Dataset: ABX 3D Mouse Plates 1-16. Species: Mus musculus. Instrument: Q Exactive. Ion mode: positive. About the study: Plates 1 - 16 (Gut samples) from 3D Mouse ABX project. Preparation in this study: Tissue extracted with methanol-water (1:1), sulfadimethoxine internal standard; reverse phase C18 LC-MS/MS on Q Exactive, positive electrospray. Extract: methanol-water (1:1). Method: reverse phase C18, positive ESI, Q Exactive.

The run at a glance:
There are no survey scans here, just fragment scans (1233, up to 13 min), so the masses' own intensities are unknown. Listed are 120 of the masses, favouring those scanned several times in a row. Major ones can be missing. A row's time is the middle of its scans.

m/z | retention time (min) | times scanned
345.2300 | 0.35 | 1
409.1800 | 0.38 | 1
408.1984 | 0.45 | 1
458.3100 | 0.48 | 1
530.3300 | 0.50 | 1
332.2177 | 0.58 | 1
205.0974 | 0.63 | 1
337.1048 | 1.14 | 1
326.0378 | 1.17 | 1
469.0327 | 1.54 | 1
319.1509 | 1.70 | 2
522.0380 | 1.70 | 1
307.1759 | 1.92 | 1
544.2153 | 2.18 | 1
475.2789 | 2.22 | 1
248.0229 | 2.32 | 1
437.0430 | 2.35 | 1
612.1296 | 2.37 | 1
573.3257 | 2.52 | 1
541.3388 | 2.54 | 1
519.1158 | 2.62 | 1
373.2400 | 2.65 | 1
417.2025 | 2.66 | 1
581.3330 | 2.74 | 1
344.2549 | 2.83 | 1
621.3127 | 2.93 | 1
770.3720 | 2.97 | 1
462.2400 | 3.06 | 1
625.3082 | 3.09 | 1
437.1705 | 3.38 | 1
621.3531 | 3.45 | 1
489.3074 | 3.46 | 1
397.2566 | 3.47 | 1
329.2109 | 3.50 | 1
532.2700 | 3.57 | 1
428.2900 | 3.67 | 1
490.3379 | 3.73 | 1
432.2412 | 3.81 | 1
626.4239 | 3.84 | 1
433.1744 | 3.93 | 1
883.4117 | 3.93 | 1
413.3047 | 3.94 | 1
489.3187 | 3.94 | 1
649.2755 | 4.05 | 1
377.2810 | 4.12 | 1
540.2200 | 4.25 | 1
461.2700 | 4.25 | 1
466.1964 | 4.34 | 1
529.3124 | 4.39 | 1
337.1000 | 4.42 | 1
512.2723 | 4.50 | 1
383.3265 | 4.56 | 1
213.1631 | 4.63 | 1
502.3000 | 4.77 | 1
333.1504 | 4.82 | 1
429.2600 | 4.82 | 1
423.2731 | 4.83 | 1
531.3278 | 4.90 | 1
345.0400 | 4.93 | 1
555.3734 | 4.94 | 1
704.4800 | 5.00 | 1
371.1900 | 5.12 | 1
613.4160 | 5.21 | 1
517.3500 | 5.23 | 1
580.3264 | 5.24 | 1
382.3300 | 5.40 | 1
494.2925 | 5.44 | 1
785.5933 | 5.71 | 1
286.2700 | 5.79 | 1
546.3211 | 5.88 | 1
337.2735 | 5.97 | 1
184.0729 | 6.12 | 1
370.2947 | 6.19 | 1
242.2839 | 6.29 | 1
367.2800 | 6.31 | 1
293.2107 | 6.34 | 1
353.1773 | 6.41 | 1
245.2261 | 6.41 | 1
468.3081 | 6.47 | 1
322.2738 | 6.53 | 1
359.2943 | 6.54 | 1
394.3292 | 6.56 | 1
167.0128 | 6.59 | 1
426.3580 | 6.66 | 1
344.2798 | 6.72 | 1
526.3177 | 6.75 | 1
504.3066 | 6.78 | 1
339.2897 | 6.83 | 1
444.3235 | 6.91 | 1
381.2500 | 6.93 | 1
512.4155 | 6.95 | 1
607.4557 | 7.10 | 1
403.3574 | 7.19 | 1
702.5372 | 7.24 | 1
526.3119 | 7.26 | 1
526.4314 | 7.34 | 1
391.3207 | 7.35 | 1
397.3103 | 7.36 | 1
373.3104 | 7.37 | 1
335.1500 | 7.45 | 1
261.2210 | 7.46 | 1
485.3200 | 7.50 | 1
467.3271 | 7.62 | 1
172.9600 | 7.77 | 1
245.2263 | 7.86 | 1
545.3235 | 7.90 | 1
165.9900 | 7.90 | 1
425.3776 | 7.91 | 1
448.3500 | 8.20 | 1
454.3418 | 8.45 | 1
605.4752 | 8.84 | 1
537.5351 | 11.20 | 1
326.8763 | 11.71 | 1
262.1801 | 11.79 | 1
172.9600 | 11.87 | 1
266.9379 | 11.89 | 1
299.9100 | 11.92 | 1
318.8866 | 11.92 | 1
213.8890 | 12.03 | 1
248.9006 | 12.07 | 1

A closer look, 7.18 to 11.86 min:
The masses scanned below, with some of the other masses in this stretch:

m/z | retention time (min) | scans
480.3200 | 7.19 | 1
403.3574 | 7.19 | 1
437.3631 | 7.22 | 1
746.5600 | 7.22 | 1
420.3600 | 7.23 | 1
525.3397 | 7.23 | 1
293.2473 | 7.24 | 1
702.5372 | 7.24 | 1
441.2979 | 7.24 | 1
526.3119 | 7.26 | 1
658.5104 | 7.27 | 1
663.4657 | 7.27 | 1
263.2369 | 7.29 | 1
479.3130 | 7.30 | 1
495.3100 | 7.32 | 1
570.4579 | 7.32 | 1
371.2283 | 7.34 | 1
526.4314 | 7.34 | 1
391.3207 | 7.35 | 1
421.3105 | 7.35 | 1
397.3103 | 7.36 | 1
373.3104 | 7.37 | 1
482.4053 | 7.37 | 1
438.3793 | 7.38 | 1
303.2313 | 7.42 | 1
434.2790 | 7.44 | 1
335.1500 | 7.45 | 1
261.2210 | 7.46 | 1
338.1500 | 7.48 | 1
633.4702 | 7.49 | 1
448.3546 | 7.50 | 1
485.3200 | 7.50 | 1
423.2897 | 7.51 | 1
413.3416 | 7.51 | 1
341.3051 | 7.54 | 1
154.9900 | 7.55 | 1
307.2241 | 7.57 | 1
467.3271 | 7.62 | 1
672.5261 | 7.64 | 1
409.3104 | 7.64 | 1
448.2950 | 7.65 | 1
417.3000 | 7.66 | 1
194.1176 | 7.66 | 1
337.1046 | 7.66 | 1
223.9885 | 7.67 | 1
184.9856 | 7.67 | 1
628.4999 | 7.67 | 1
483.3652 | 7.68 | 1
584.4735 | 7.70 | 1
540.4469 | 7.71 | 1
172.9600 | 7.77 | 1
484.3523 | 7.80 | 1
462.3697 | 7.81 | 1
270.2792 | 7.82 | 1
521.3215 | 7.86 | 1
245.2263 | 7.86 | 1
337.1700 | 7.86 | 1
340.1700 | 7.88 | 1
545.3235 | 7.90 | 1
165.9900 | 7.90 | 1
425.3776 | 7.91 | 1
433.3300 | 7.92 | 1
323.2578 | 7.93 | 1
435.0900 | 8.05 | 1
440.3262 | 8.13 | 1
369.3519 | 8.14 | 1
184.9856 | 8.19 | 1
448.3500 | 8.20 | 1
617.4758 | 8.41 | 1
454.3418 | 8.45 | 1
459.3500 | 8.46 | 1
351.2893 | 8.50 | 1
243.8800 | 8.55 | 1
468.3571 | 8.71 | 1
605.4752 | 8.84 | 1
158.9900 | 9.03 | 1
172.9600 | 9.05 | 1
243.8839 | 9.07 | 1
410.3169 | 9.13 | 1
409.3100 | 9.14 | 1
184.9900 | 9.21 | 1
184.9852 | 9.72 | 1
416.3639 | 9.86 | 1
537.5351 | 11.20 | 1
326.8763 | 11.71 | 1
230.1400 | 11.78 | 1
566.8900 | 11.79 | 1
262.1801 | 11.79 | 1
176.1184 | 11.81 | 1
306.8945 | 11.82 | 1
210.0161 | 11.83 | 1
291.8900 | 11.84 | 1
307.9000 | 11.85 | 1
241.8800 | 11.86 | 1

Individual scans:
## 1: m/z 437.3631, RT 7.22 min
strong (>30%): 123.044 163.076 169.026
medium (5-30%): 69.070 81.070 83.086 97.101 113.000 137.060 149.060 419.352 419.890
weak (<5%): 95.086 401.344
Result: Likely formula C27H48O4 ([M+H]+, ion C27H49O4+).
Structure candidates for C27H48O4 [M+H]+, most likely first: OCCCCCCCCCCCCCCCCCCCC(O)Cc1cc(O)cc(O)c1 (in silico), p=0.09; CCCCCCCCC(O)C(O)CCCCCCCCCCCc1cc(O)cc(O)c1 (in silico), p=0.04; something else, p=0.87
Annotated peaks: 69.070: C5H9+; 81.070: C6H9+; 83.086: C6H11+; 95.086: C7H11+; 97.101: C7H13+; 123.044: C7H7O2+; 137.060: C8H9O2+; 149.060: C9H9O2+; 163.076: C10H11O2+; 419.352: C27H47O3+ (H2O lost)

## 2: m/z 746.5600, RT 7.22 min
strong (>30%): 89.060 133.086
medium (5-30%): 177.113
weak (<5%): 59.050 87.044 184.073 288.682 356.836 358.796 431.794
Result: Likely formula C37H76O13 ([M+NH4]+, ion C37H80NO13+). Class: Organooxygen compounds.
Structure candidates for C37H76O13 [M+NH4]+, most likely first: CCCCCCCCCCCCCOCCOCCOCCOCCOCCOCCOCCOCCOCCOCCOCCOCCO, p=0.46; CC(C)CCCCCCCCCCOCCOCCOCCOCCOCCOCCOCCOCCOCCOCCOCCOCCO, p=0.04; something else, p=0.50
Annotated peaks: 59.050: C3H7O+; 89.060: C4H9O2+; 133.086: C6H13O3+; 177.113: C8H17O4+

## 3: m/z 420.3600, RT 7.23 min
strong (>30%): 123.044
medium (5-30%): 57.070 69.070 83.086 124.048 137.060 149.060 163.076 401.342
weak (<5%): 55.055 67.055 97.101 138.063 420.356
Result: Fragments with one fitting formula: 123.044 C7H7O2+, 83.086 C6H11+, 69.070 C5H9+, 57.070 C4H9+.

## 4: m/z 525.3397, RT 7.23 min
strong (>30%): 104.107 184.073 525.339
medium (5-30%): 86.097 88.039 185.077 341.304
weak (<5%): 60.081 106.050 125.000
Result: Fragments with one fitting formula: 104.107 C5H14NO+, 88.039 C3H6NO2+, 86.097 C5H12N+.

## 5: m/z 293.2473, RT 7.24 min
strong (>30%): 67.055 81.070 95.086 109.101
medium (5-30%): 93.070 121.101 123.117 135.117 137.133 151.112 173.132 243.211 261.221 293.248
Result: Tentatively the lipid FA 18:3 methyl ester (C19H32O2, [M+H]+).
Annotated peaks: 67.055: C5H7+; 81.070: C6H9+; 93.070: C7H9+; 95.086: C7H11+ (C12H22O2 lost); 109.101: C8H13+ (C11H20O2 lost); 121.101: C9H13+ (C10H20O2 lost); 123.117: C9H15+ (C10H18O2 lost); 135.117: C10H15+ (C9H18O2 lost); 137.133: C10H17+ (C9H16O2 lost); 151.112: C10H15O+ (C9H18O lost); 243.211: C18H27+; 261.221: C18H29O+ (CH4O lost); 293.248: precursor

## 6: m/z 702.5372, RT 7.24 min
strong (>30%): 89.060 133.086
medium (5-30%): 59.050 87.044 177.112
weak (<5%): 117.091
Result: Tentative composition C35H76NO12+.
Structure candidates for C35H72O12 [M+NH4]+, most likely first: CCCCCCCCCCCCCOCCOCCOCCOCCOCCOCCOCCOCCOCCOCCOCCO, p=0.41; something else, p=0.59
Annotated peaks: 59.050: C3H7O+; 87.044: C4H7O2+; 89.060: C4H9O2+; 133.086: C6H13O3+; 177.112: C8H17O4+

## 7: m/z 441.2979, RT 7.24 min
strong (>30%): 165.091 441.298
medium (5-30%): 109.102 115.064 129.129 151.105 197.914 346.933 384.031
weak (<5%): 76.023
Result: Likely formula C26H42O4 ([M+Na]+, ion C26H42NaO4+).
Annotated peaks: 109.102: C8H13+; 165.091: C10H13O2+; 441.298: precursor

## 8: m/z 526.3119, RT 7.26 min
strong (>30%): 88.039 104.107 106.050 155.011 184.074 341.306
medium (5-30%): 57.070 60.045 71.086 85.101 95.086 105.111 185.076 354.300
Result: Tentatively the lipid LPS 18:0 (C24H48NO9P, [M+H]+). A better scan would help confirm this.
Annotated peaks: 57.070: C4H9+; 60.045: C2H6NO+; 71.086: C5H11+; 85.101: C6H13+; 88.039: C3H6NO2+; 95.086: C7H11+; 104.107: C5H14NO+; 106.050: C3H8NO3+; 155.011: C3H8O5P+; 184.074: C5H15NO4P+; 341.306: C21H41O3+ (C3H8NO6P lost); 354.300: C21H40NO3+ (C3H9O6P lost)

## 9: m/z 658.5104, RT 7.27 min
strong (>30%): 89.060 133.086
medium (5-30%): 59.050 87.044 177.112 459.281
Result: Likely formula C33H68O11 ([M+NH4]+, ion C33H72NO11+).
Structure candidates for C33H68O11 [M+NH4]+, most likely first: C13-Alcohol-10-ethoxylate, CCCCCCCCCCCCCOCCOCCOCCOCCOCCOCCOCCOCCOCCOCCO, p=0.23; CCCCCCCCCCCC(C)OCCOCCOCCOCCOCCOCCOCCOCCOCCOCCO, p=0.20; CC(C)CCCCCCCCCCOCCOCCOCCOCCOCCOCCOCCOCCOCCOCCO, p=0.05; something else, p=0.52
Annotated peaks: 59.050: C3H7O+; 87.044: C4H7O2+; 89.060: C4H9O2+; 133.086: C6H13O3+; 177.112: C8H17O4+; 459.281: C20H43O11+ (C13H29N lost)

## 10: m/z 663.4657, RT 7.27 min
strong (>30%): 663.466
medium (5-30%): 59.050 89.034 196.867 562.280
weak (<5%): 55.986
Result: Appears at about the same time as scan 9, and together they fit one molecule, C33H68O11, as [M+NH4]+ there and [M+Na]+ here. That would make the ion C33H68NaO11+.

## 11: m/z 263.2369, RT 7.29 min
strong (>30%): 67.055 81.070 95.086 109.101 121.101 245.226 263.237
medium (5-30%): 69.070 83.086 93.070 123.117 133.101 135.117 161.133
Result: Ion formula C18H31O+; adduct and structure open. Class: Fatty Acyls.
Annotated peaks: 67.055: C5H7+ (C13H24O lost); 69.070: C5H9+ (C13H22O lost); 81.070: C6H9+ (C12H22O lost); 83.086: C6H11+ (C12H20O lost); 93.070: C7H9+ (C11H22O lost); 95.086: C7H11+ (C11H20O lost); 109.101: C8H13+ (C10H18O lost); 121.101: C9H13+ (C9H18O lost); 123.117: C9H15+ (C9H16O lost); 133.101: C10H13+ (C8H18O lost); 135.117: C10H15+ (C8H16O lost); 161.133: C12H17+ (C6H14O lost); 245.226: C18H29+ (H2O lost); 263.237: precursor

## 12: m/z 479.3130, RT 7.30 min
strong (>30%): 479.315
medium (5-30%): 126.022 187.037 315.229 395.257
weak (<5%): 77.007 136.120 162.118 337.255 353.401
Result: Ion formula C29H44NaO4+; adduct and structure open. A better scan would help confirm this.
Annotated peaks: 187.037: C9H8NaO3+; 315.229: C19H32NaO2+ (C10H12O2 lost); 479.315: precursor

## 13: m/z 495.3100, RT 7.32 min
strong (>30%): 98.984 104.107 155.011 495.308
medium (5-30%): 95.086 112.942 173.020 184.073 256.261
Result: Tentatively the lipid LPG O-18:2 (C24H47O8P, [M+H]+).
Annotated peaks: 95.086: C7H11+; 98.984: H4O4P+; 155.011: C3H8O5P+; 173.020: C3H10O6P+; 495.308: precursor

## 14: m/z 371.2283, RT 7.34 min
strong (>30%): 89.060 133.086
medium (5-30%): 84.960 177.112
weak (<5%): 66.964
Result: [M+H]+ of C16H34O9; best candidate, uncertain: Octaethylene glycol, OCCOCCOCCOCCOCCOCCOCCOCCO. Class: Organooxygen compounds.
Structure candidates for C16H34O9 [M+H]+, most likely first: Octaethylene glycol, OCCOCCOCCOCCOCCOCCOCCOCCO, p=0.53; something else, p=0.47
Annotated peaks: 89.060: C4H9O2+; 133.086: C6H13O3+; 177.112: C8H17O4+ (C8H18O5 lost)

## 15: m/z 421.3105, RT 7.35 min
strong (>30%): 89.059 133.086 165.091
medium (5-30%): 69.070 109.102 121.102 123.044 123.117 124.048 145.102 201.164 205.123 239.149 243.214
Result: Tentative composition C29H41O2+. A better scan would help confirm this.
Structure candidates, most likely first: CC(C)=CCCC(C)=CC=CC(C)=CC=CC1(C)CCc2c(C)c(O)c(C)c(C)c2O1 as [M+H]+, p=0.16; COc1cc(C)c(OC)c(CC=C(C)CC(O)C=C(C)CCC=C(C)C(O)CC=C(C)C)c1 as [M+H-2H2O]+ (in silico), p=0.06; something else, p=0.78
Annotated peaks: 69.070: C5H9+; 109.102: C8H13+; 121.102: C9H13+; 123.044: C7H7O2+; 123.117: C9H15+; 145.102: C11H13+; 165.091: C10H13O2+; 201.164: C15H21+; 205.123: C13H17O2+

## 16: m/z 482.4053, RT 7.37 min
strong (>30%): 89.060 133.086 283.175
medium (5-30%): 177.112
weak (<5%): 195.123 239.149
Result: Likely formula C25H52O7 ([M+NH4]+, ion C25H56NO7+).
Structure candidates for C25H52O7 [M+NH4]+, most likely first: CCCCCCCCCCCCCOCCOCCOCCOCCOCCOCCO, p=0.27; CCCCCCCCCCCC(C)OCCOCCOCCOCCOCCOCCO (in silico), p=0.08; something else, p=0.65
Annotated peaks: 195.123: C8H19O5+; 283.175: C12H27O7+ (C13H29N lost)

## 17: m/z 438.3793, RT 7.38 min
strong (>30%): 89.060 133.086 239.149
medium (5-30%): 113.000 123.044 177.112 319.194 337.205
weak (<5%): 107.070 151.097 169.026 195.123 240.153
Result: Likely formula C23H48O6 ([M+NH4]+, ion C23H52NO6+). Class: Organooxygen compounds.
Structure candidates for C23H48O6 [M+NH4]+, most likely first: 2-[2-[2-[2-(2-tridecoxyethoxy)ethoxy]ethoxy]ethoxy]ethanol, CCCCCCCCCCCCCOCCOCCOCCOCCOCCO, p=0.13; CCCCCCCCCCCC(C)OCCOCCOCCOCCOCCO (in silico), p=0.08; CCCCCCCC(CCCCC)OCCOCCOCCOCCOCCO, p=0.03; something else, p=0.76
Annotated peaks: 123.044: C7H7O2+; 239.149: C10H23O6+ (C13H29N lost)

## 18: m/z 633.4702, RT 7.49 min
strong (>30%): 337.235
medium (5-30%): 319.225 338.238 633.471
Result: Likely formula C36H66O7 ([M+Na]+, ion C36H66NaO7+).
Structure candidates for C36H66O7 [M+Na]+, most likely first: CCCCCC=CCC(O)C(O)CCCCCCCC(=O)OC(CCCCCCCC(=O)O)C(O)CC=CCCCCC (in silico), p=0.06; CCCCCC=CCC(O)C(O)CCCCCCCC(=O)OC(CC=CCCCCC)C(O)CCCCCCCC(=O)O (in silico), p=0.03; CCCCCCC(O)CC=CCCCCCCC(O)C(=O)OC(CCCCCCC=CCC(O)CCCCCC)C(=O)O (in silico), p=0.03; something else, p=0.88
Annotated peaks: 319.225: C18H32NaO3+; 337.235: C18H34NaO4+; 633.471: precursor

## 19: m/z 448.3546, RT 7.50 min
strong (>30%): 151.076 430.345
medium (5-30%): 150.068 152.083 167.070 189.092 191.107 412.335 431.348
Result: Mass differences fit H2O to 430.345, 2 H2O to 412.335. Tentative formulas, best first: C26H46N3O3+ 0.61. The first would be C26H45N3O3 as [M+H]+. Under C26H46N3O3+: peaks explained: 430.345 C26H44N3O2+, 412.335 C26H42N3O+, 191.107 C12H15O2+, 189.092 C12H13O2+, 167.070 C9H11O3+, 151.076 C9H11O2+.

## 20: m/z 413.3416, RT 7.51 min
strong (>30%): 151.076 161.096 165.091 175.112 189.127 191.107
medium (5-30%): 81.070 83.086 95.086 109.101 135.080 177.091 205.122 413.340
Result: Tentative composition C28H45O2+.
Annotated peaks: 81.070: C6H9+; 83.086: C6H11+; 95.086: C7H11+; 109.101: C8H13+; 135.080: C9H11O+; 151.076: C9H11O2+; 161.096: C11H13O+; 165.091: C10H13O2+; 175.112: C12H15O+; 177.091: C11H13O2+; 189.127: C13H17O+; 191.107: C12H15O2+; 205.122: C13H17O2+; 413.340: precursor

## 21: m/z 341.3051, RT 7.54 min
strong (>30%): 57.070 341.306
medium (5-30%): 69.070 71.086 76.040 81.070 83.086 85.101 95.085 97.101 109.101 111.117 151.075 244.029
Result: Probably MG 18:0, C21H42O4, as [M+H-H2O]+.
Annotated peaks: 57.070: C4H9+; 69.070: C5H9+; 71.086: C5H11+; 81.070: C6H9+; 83.086: C6H11+; 85.101: C6H13+; 95.085: C7H11+; 97.101: C7H13+; 109.101: C8H13+; 111.117: C8H15+; 341.306: precursor

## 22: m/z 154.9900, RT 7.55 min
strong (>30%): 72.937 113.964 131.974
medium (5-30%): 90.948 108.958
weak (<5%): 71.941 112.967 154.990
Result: Likely inorganic or metal-containing ion.

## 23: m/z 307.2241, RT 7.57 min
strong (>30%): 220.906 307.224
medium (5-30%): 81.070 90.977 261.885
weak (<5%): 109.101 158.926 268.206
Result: Tentative composition C17H32NaO3+. This ion alone may not settle the call.

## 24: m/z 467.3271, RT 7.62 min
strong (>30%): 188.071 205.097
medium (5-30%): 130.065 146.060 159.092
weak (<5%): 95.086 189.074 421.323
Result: Tentatively the lipid FA 18:2 amide of tryptophan (C29H42N2O3, [M+H]+).
Annotated peaks: 130.065: C9H8N+; 146.060: C9H8NO+; 159.092: C10H11N2+; 188.071: C11H10NO2+; 205.097: C11H13N2O2+; 421.323: C28H41N2O+ (CH2O2 lost)

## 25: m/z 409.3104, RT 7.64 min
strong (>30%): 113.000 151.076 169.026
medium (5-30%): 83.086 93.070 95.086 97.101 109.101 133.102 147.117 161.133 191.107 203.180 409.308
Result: Tentative composition C28H41O2+. A better scan would help confirm this.
Structure candidates for C28H40O2 [M+H]+, most likely first: CC(C)=CCCC(C)=CCCC(C)=CCCC(C)=CCC1=CC(=O)C(C)=C(C)C1=O, p=0.05; CC=CC1CCC(C2CC=C(COc3ccc(OCC4CC4)c(C)c3C)CC2)CC1, p=0.04; Cc1c(OCC2=CCC(C3CCC(C4CC4)CC3)CC2)ccc(OCC2CC2)c1C, p=0.03; something else, p=0.88
Annotated peaks: 83.086: C6H11+; 93.070: C7H9+; 95.086: C7H11+; 97.101: C7H13+; 109.101: C8H13+; 133.102: C10H13+; 147.117: C11H15+; 151.076: C9H11O2+; 161.133: C12H17+; 191.107: C12H15O2+; 203.180: C15H23+; 409.308: precursor

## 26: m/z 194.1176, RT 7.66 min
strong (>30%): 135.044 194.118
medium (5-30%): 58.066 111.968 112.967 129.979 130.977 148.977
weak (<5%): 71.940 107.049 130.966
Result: Likely formula C11H16NO2 ([M]+, ion C11H16NO2+).
Structure candidates for C11H16NO2 [M]+, most likely first: (4-carboxyphenyl)methyl-trimethylazanium, C[N+](C)(C)Cc1ccc(C(=O)O)cc1, p=0.51; something else, p=0.49
Annotated peaks: 58.066: C3H8N+ (C8H8O2 lost); 107.049: C7H7O+ (C4H9NO lost); 135.044: C8H7O2+ (C3H9N lost); 194.118: precursor

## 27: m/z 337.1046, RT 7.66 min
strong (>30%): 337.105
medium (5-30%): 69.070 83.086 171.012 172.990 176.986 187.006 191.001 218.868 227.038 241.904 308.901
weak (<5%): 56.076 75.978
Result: Tentative composition C18H18NaO5+. A better scan would help confirm this.

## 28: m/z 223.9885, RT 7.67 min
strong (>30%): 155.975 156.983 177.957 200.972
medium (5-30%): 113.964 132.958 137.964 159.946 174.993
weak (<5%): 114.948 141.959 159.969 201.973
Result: Likely inorganic or metal-containing ion.

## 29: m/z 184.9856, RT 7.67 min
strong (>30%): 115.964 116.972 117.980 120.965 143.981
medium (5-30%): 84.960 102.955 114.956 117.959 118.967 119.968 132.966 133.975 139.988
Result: Likely inorganic or metal-containing ion.

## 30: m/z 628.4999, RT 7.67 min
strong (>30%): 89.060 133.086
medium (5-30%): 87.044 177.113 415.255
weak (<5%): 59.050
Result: [M+NH4]+ of C32H66O10; a weak lead is CCCCCCCCCCCCCCOCCOCCOCCOCCOCCOCCOCCOCCOCCO or something close to it.
Annotated peaks: 87.044: C4H7O2+; 89.060: C4H9O2+; 133.086: C6H13O3+; 177.113: C8H17O4+; 415.255: C18H39O10+

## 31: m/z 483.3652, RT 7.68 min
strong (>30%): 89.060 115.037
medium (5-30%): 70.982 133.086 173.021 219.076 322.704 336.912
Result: Likely formula C26H52O6 ([M+Na]+, ion C26H52NaO6+). A better scan would help confirm this.
Annotated peaks: 115.037: C3H8NaO3+

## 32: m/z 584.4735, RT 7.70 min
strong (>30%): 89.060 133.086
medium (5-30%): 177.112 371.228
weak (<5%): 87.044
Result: [M+NH4]+ of C30H62O9; a weak lead is CCCCCCCCCCCCCCOCCOCCOCCOCCOCCOCCOCCOCCO or something close to it.
Annotated peaks: 87.044: C4H7O2+; 89.060: C4H9O2+; 133.086: C6H13O3+; 177.112: C8H17O4+; 371.228: C16H35O9+

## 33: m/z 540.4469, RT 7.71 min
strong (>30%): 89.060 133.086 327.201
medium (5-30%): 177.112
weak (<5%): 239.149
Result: [M+NH4]+ of C28H58O8; a weak lead is CCCCCCCCCCCCCCOCCOCCOCCOCCOCCOCCOCCO or something close to it.
Annotated peaks: 327.201: C14H31O8+

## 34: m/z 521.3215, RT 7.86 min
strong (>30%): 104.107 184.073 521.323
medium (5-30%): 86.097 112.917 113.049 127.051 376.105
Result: Fragments with one fitting formula: 127.051 C5H7N2O2+, 104.107 C5H14NO+, 86.097 C5H12N+. Tentative formulas, best first: C28H45N2O7+ 0.20.

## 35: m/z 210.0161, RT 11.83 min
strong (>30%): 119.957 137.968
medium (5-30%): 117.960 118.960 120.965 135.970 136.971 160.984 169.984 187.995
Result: Likely inorganic or metal-containing ion.

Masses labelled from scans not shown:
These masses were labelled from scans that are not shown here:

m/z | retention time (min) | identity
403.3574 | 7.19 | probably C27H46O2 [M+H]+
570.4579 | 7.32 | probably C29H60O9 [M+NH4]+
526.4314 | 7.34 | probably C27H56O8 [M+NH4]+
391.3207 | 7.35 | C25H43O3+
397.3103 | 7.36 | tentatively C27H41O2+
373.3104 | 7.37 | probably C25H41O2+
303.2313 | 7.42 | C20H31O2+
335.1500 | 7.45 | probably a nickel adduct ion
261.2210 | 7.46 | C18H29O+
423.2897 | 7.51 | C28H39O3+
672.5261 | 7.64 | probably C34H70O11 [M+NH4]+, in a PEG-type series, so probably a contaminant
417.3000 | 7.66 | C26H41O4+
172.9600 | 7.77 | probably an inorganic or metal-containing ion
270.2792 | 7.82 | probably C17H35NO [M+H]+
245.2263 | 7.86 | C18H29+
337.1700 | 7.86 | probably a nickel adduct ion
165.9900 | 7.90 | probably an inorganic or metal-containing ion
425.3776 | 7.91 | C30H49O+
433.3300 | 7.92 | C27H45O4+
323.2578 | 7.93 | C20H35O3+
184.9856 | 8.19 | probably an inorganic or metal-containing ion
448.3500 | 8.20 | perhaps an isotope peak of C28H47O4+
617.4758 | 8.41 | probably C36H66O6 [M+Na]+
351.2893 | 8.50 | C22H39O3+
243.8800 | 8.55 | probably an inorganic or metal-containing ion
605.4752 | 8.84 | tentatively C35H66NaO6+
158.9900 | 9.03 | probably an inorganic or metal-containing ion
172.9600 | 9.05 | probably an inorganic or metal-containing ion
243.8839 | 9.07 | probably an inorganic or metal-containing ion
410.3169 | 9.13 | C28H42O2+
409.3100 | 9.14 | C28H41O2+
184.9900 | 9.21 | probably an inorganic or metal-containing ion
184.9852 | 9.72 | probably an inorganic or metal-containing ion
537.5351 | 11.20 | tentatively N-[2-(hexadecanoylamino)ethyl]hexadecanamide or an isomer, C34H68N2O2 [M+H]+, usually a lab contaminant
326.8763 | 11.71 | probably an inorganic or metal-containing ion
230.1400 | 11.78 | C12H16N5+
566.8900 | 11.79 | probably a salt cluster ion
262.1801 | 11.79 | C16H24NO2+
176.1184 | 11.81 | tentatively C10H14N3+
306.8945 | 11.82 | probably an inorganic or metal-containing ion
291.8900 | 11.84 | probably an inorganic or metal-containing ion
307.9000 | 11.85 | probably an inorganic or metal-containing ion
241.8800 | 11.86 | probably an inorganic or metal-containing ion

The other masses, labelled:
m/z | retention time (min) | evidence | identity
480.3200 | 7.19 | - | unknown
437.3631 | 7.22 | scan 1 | probably C27H48O4 [M+H]+
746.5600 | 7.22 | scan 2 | probably C37H76O13 [M+NH4]+
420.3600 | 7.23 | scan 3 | unknown
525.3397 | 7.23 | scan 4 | unknown
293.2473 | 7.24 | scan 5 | tentatively FA 18:3 methyl ester, C19H32O2 [M+H]+
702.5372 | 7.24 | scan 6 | tentatively C35H76NO12+
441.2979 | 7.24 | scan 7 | probably C26H42O4 [M+Na]+
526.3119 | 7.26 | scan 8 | tentatively LPS 18:0, C24H48NO9P [M+H]+
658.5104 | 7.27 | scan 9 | probably C33H68O11 [M+NH4]+
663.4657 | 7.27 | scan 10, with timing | probably [M+Na]+ of the molecule that gives 658.5104 (C33H68O11)
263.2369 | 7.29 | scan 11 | C18H31O+
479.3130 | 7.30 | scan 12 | probably C29H44NaO4+
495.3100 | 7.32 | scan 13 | tentatively LPG O-18:2, C24H47O8P [M+H]+
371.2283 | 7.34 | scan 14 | tentatively Octaethylene glycol, C16H34O9 [M+H]+, usually a lab contaminant
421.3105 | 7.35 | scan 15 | tentatively C29H41O2+
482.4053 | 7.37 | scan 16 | probably C25H52O7 [M+NH4]+
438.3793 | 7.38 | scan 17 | probably C23H48O6 [M+NH4]+
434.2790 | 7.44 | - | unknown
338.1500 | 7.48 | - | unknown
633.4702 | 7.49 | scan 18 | probably C36H66O7 [M+Na]+
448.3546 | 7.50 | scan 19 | unknown
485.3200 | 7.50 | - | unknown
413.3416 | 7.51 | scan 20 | tentatively C28H45O2+
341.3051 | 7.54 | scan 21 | likely MG 18:0, C21H42O4 [M+H-H2O]+
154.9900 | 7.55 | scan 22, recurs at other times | probably an inorganic or metal-containing ion (perhaps background, or a peak's tail)
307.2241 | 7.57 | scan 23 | tentatively C17H32NaO3+
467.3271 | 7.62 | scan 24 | tentatively FA 18:2 amide of tryptophan, C29H42N2O3 [M+H]+
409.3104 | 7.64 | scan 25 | tentatively C28H41O2+
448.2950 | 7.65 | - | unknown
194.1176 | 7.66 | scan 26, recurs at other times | probably C11H16NO2 [M]+ (perhaps background, or a peak's tail)
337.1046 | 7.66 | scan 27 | tentatively C18H18NaO5+
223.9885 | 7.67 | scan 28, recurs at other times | probably an inorganic or metal-containing ion (perhaps background, or a peak's tail)
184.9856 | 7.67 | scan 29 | probably an inorganic or metal-containing ion
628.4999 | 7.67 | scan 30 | tentatively CCCCCCCCCCCCCCOCCOCCOCCOCCOCCOCCOCCOCCOCCO or an isomer, C32H66O10 [M+NH4]+, usually a lab contaminant
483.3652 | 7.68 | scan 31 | probably C26H52O6 [M+Na]+
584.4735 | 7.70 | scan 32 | tentatively CCCCCCCCCCCCCCOCCOCCOCCOCCOCCOCCOCCOCCO or an isomer, C30H62O9 [M+NH4]+, usually a lab contaminant
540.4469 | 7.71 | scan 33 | tentatively CCCCCCCCCCCCCCOCCOCCOCCOCCOCCOCCOCCO or an isomer, C28H58O8 [M+NH4]+, usually a lab contaminant
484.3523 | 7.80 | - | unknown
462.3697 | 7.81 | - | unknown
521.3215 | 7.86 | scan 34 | unknown
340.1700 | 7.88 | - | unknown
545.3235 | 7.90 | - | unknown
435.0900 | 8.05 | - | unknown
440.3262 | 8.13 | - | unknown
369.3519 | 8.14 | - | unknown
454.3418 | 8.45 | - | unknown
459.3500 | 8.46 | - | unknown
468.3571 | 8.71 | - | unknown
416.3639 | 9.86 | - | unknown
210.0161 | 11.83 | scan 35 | probably an inorganic or metal-containing ion

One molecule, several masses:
- At 7.27 min, 2 masses probably come from one molecule, C33H68O11: 658.5104 [M+NH4]+ and 663.4657 [M+Na]+.